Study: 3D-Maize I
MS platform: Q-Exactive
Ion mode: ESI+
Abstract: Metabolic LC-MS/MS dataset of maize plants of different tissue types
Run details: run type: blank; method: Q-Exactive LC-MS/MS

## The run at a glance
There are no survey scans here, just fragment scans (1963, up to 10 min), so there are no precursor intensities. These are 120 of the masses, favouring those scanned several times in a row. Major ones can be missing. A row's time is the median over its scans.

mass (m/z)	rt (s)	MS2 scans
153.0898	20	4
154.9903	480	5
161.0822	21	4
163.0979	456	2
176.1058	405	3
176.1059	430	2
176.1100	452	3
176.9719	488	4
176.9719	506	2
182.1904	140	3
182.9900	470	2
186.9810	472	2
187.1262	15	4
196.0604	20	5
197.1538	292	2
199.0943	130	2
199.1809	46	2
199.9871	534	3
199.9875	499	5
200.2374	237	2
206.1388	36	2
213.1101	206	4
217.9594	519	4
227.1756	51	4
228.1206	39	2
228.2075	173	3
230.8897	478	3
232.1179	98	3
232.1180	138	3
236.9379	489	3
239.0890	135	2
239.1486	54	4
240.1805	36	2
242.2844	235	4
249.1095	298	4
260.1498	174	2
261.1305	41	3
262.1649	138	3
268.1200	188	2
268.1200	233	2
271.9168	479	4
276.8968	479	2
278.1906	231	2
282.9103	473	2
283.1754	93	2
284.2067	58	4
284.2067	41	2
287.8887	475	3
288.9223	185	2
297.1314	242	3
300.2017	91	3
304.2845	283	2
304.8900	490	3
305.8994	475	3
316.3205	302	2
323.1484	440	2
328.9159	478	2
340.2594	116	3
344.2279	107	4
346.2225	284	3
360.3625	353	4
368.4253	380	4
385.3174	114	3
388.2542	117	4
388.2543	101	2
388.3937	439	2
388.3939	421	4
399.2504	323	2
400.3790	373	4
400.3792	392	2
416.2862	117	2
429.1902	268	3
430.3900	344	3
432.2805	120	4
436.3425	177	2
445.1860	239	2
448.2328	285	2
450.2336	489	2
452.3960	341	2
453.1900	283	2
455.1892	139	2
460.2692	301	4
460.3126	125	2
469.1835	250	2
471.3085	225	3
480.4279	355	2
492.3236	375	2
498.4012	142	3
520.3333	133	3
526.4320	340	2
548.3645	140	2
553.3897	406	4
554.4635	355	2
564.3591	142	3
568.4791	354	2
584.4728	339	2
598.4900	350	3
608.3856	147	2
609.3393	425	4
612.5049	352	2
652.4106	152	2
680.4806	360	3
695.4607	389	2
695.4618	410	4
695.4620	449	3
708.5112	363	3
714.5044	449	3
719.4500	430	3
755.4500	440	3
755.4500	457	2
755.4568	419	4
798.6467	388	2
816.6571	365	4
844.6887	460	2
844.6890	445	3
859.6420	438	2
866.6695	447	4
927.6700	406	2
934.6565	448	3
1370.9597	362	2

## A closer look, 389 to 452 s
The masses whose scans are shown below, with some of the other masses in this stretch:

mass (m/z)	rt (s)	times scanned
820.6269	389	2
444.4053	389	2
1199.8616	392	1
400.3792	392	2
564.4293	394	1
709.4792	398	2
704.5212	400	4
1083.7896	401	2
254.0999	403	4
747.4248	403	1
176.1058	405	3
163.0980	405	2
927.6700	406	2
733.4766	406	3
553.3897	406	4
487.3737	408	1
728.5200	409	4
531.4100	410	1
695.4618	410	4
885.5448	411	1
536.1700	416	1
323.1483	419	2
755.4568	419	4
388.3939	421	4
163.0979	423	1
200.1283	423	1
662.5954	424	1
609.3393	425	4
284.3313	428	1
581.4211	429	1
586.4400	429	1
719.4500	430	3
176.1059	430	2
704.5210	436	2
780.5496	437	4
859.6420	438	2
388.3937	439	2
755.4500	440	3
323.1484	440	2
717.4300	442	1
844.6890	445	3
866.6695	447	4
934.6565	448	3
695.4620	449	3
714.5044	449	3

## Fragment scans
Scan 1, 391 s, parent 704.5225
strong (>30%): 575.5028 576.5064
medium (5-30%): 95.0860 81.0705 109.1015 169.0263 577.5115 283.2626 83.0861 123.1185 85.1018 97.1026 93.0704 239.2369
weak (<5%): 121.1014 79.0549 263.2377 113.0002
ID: Composition C38H75NO8P+; not identified further. Class: Glycerophospholipids.
Assigned peaks:
  79.0549 C6H7+
  81.0705 C6H9+
  83.0861 C6H11+
  85.1018 C6H13+
  93.0704 C7H9+
  95.0860 C7H11+
  109.1015 C8H13+
  113.0002 CH6O4P+
  121.1014 C9H13+
  169.0263 C4H10O5P+
  239.2369 C16H31O+
  263.2377 C18H31O+

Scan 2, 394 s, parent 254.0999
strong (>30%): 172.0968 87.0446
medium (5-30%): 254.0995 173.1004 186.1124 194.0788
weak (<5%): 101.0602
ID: [M+Na]+ of C10H17NO5; best candidate, uncertain: 2-[acetyl(2-acetyloxyethyl)amino]ethyl acetate, CC(=O)OCCN(CCOC(C)=O)C(C)=O.
Assigned peaks:
  87.0446 C4H7O2+
  101.0602 C5H9O2+
  172.0968 C8H14NO3+ (C2H3NaO2 lost)
  186.1124 C9H16NO3+ (CHNaO2 lost)
  194.0788 C8H13NNaO3+ (C2H4O2 lost)
  254.0995 C10H17NNaO5+ precursor
Possible structures for C10H17NO5 [M+Na]+ (probability):
  2-[acetyl(2-acetyloxyethyl)amino]ethyl acetate, CC(=O)OCCN(CCOC(C)=O)C(C)=O (0.65)
  other (0.35)

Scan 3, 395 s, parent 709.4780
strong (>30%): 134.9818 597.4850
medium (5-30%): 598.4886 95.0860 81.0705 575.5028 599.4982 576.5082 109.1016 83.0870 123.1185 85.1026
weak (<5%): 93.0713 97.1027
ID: C38H71NaO8P+; most likely C38H71O8P as [M+Na]+. No structure assigned. Class: Glycerophospholipids.
Assigned peaks:
  81.0705 C6H9+
  95.0860 C7H11+
  109.1016 C8H13+
  134.9818 CH5NaO4P+
  575.5028 C35H68NaO4+
Possible structures for C38H71O8P [M+Na]+ (probability):
  CCCCCC=CCC=CCCCCCCCC(=O)OC(COC(=O)CCCCCCCCCCCCCCC)COP(=O)(O)OC (0.21)
  CCCC=CCC=CCCCCCCCC(=O)OC(COC(=O)CCCCCCCCCCCCCCCCC)COP(=O)(O)OC (0.04)
  CCCCCC=CCC=CCCCCCCCCCC(=O)OC(COC(=O)CCCCCCCCCCCCC)COP(=O)(O)OC (0.03)
  CCCCCCC=CCC=CCCCCCCCC(=O)OC(COC(=O)CCCCCCCCCCCCCC)COP(=O)(O)OC (0.03)
  other (0.69)

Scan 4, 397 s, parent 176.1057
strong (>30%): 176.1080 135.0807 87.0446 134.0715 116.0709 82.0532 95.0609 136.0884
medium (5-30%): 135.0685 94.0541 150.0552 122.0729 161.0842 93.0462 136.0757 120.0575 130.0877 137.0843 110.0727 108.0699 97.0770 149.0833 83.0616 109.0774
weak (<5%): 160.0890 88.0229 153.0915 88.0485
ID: Best ion formula, uncertain: C11H14NO+.

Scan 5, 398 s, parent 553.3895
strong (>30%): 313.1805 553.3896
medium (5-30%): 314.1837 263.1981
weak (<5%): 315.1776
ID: C30H58NaO5S+; most likely C30H58O5S as [M+Na]+. No structure assigned.

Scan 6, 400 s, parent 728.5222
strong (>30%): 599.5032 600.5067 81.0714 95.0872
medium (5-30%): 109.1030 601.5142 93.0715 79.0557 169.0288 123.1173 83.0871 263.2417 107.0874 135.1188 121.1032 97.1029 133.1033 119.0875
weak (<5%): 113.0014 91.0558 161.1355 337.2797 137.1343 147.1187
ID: Tentatively CCCCCC=CCC=CCCCCCCCC(=O)OCC(COP(=O)(O)OC)OC(=O)CCCCCCCC=CCC=CCCCCC or a related isomer (C40H71O8P, [M+NH4]+). A better scan would help confirm this.
Assigned peaks:
  123.1173 C9H15+
  599.5032 C39H67O4+

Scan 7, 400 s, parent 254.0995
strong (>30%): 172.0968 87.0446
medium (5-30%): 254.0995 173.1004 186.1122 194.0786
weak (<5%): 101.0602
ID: [M+Na]+ of C10H17NO5; best candidate, uncertain: 2-[acetyl(2-acetyloxyethyl)amino]ethyl acetate, CC(=O)OCCN(CCOC(C)=O)C(C)=O. Class: Carboxylic acids and derivatives.
Assigned peaks:
  87.0446 C4H7O2+
  101.0602 C5H9O2+
  172.0968 C8H14NO3+ (C2H3NaO2 lost)
  186.1122 C9H16NO3+ (CHNaO2 lost)
  194.0786 C8H13NNaO3+ (C2H4O2 lost)
  254.0995 C10H17NNaO5+ precursor
Possible structures for C10H17NO5 [M+Na]+ (probability):
  2-[acetyl(2-acetyloxyethyl)amino]ethyl acetate, CC(=O)OCCN(CCOC(C)=O)C(C)=O (0.65)
  other (0.35)

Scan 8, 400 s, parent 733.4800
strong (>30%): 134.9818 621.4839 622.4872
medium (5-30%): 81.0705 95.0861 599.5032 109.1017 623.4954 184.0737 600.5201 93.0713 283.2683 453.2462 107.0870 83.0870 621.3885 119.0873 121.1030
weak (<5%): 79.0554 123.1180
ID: Tentatively CCCCCC=CCC=CCCCCCCCC(=O)OCC(COP(=O)(O)OC)OC(=O)CCCCCCCC=CCC=CCCCCC or a related isomer (C40H71O8P, [M+Na]+). A better scan would help confirm this.
Assigned peaks:
  79.0554 C6H7+
  81.0705 C6H9+
  95.0861 C7H11+
  109.1017 C8H13+
  123.1180 C9H15+
  134.9818 CH5NaO4P+

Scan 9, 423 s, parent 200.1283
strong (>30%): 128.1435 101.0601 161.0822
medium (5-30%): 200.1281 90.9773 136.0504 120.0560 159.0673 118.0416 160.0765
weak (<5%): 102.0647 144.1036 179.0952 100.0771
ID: Best ion formula, uncertain: C10H18NO3+.
Assigned peaks:
  101.0601 C5H9O2+ (C5H9NO lost)
  128.1435 C8H18N+ (C2O3 lost)
  200.1281 C10H18NO3+ precursor

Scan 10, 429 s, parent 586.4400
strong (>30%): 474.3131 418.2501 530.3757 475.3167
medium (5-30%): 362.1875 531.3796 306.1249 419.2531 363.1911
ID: C36H61NO3P+; most likely C36H60NO3P as [M+H]+. No structure assigned.

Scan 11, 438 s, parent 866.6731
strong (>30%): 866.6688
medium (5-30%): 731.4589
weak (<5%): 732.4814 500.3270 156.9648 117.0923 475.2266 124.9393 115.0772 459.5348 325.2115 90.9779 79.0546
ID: Best ion formula, uncertain: C48H93NNaO10+. A better scan would help confirm this.

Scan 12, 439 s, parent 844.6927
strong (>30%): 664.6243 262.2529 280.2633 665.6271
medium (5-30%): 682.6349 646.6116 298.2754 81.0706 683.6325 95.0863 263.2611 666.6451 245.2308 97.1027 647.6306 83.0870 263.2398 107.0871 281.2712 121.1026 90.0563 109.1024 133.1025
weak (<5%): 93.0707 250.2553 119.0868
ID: Small ions: 95.0863 C7H11+, 81.0706 C6H9+. No formula scored well. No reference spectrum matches.

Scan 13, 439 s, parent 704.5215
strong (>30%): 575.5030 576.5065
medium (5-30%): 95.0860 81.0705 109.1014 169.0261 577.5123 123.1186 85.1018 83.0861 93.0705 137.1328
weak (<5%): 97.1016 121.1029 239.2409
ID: C38H75NO8P+; most likely C38H71O8P as [M+NH4]+. No structure assigned. Class: Glycerophospholipids.
Assigned peaks:
  81.0705 C6H9+
  83.0861 C6H11+
  85.1018 C6H13+
  93.0705 C7H9+
  95.0860 C7H11+
  97.1016 C7H13+
  109.1014 C8H13+
  137.1328 C10H17+
  169.0261 C4H10O5P+
  575.5030 C37H67O4+

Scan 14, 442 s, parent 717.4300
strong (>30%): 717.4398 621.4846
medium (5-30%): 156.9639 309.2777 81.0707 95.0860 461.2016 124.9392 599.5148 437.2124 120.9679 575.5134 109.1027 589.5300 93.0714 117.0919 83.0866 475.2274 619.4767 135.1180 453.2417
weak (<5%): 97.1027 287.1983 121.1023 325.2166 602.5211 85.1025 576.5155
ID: Small ions: 117.0919 C6H13O2+, 95.0860 C7H11+, 81.0707 C6H9+. No formula scored well. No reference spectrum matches.

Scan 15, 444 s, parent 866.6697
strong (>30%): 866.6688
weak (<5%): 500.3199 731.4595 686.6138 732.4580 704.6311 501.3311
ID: Best ion formula, uncertain: C48H93NNaO10+. A better scan would help confirm this.

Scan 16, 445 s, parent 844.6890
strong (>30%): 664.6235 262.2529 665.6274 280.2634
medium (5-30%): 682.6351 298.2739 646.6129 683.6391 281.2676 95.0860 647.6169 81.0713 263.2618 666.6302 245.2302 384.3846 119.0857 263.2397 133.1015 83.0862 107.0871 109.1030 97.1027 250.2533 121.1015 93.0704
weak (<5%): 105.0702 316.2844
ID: Tentatively the lipid HexCer 42:1;O4 (C48H93NO10, [M+H]+).
Assigned peaks:
  83.0862 C6H11+
  93.0704 C7H9+
  95.0860 C7H11+
  105.0702 C8H9+
  119.0857 C9H11+
  121.1015 C9H13+
  133.1015 C10H13+
  250.2533 C17H32N+
  262.2529 C18H32N+
  280.2634 C18H34NO+
  298.2739 C18H36NO2+
  316.2844 C18H38NO3+
  384.3846 C24H50NO2+
  646.6129 C42H80NO3+
  647.6169 C46H79O+
  664.6235 C42H82NO4+
  665.6274 C46H81O2+
  682.6351 C42H84NO5+

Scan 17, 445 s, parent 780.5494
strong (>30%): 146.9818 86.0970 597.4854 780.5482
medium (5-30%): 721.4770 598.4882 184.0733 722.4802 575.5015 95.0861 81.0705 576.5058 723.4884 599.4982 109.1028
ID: C42H80NNaO8P+; most likely C42H80NO8P as [M+Na]+. No structure assigned. Class: Glycerophospholipids.
Assigned peaks:
  81.0705 C6H9+
  86.0970 C5H12N+
  95.0861 C7H11+
  146.9818 C2H5NaO4P+
  575.5015 C35H68NaO4+
  780.5482 C42H80NNaO8P+ precursor

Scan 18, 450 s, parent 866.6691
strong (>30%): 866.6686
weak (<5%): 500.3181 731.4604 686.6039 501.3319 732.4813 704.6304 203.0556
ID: Comes out with scan 16, and together they fit one molecule, C48H93NO10, as [M+H]+ there and [M+Na]+ here. That would make the ion C48H93NNaO10+.

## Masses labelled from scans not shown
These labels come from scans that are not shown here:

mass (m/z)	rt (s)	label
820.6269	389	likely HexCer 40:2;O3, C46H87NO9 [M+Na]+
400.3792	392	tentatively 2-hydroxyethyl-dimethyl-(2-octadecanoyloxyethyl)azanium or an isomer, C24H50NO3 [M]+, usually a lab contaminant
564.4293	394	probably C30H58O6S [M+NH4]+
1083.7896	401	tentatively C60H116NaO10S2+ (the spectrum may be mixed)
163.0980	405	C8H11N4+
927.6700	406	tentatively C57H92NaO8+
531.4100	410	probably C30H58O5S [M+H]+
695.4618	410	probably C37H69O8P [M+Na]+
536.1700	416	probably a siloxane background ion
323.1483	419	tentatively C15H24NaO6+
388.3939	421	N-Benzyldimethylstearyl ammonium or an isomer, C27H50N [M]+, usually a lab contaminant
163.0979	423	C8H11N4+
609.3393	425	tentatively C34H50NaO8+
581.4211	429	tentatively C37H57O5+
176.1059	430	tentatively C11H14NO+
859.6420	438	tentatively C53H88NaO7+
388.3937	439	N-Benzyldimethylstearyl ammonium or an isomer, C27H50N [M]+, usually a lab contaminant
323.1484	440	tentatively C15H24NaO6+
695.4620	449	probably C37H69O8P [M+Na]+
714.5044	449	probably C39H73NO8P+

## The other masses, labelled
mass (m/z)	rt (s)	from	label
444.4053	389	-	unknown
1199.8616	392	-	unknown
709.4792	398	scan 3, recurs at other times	probably C38H71O8P [M+Na]+ (perhaps background, or a peak's tail)
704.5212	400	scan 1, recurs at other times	C38H75NO8P+ (perhaps background, or a peak's tail)
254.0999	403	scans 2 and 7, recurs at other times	tentatively 2-[acetyl(2-acetyloxyethyl)amino]ethyl acetate, C10H17NO5 [M+Na]+, usually a lab contaminant (perhaps background, or a peak's tail)
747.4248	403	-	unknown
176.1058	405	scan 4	tentatively C11H14NO+
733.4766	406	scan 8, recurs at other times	tentatively CCCCCC=CCC=CCCCCCCCC(=O)OCC(COP(=O)(O)OC)OC(=O)CCCCCCCC=CCC=CCCCCC or an isomer, C40H71O8P [M+Na]+ (perhaps background, or a peak's tail)
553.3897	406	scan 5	probably C30H58O5S [M+Na]+
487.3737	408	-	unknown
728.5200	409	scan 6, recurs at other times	tentatively CCCCCC=CCC=CCCCCCCCC(=O)OCC(COP(=O)(O)OC)OC(=O)CCCCCCCC=CCC=CCCCCC or an isomer, C40H71O8P [M+NH4]+ (perhaps background, or a peak's tail)
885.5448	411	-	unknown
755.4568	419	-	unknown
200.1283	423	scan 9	tentatively C10H18NO3+
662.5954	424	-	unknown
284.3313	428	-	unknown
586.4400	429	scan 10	probably C36H60NO3P [M+H]+
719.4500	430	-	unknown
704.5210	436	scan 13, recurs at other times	probably C38H71O8P [M+NH4]+ (perhaps background, or a peak's tail)
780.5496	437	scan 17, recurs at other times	probably C42H80NO8P [M+Na]+ (perhaps background, or a peak's tail)
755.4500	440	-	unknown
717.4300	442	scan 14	unknown
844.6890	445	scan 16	tentatively HexCer 42:1;O4, C48H93NO10 [M+H]+
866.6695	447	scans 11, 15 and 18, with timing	probably [M+Na]+ of the molecule that gives 844.6890 (tentatively HexCer 42:1;O4)
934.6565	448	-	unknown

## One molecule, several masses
- At 445 s, 2 masses probably come from one molecule, tentatively HexCer 42:1;O4 (C48H93NO10): 844.6890 [M+H]+ and 866.6695 [M+Na]+.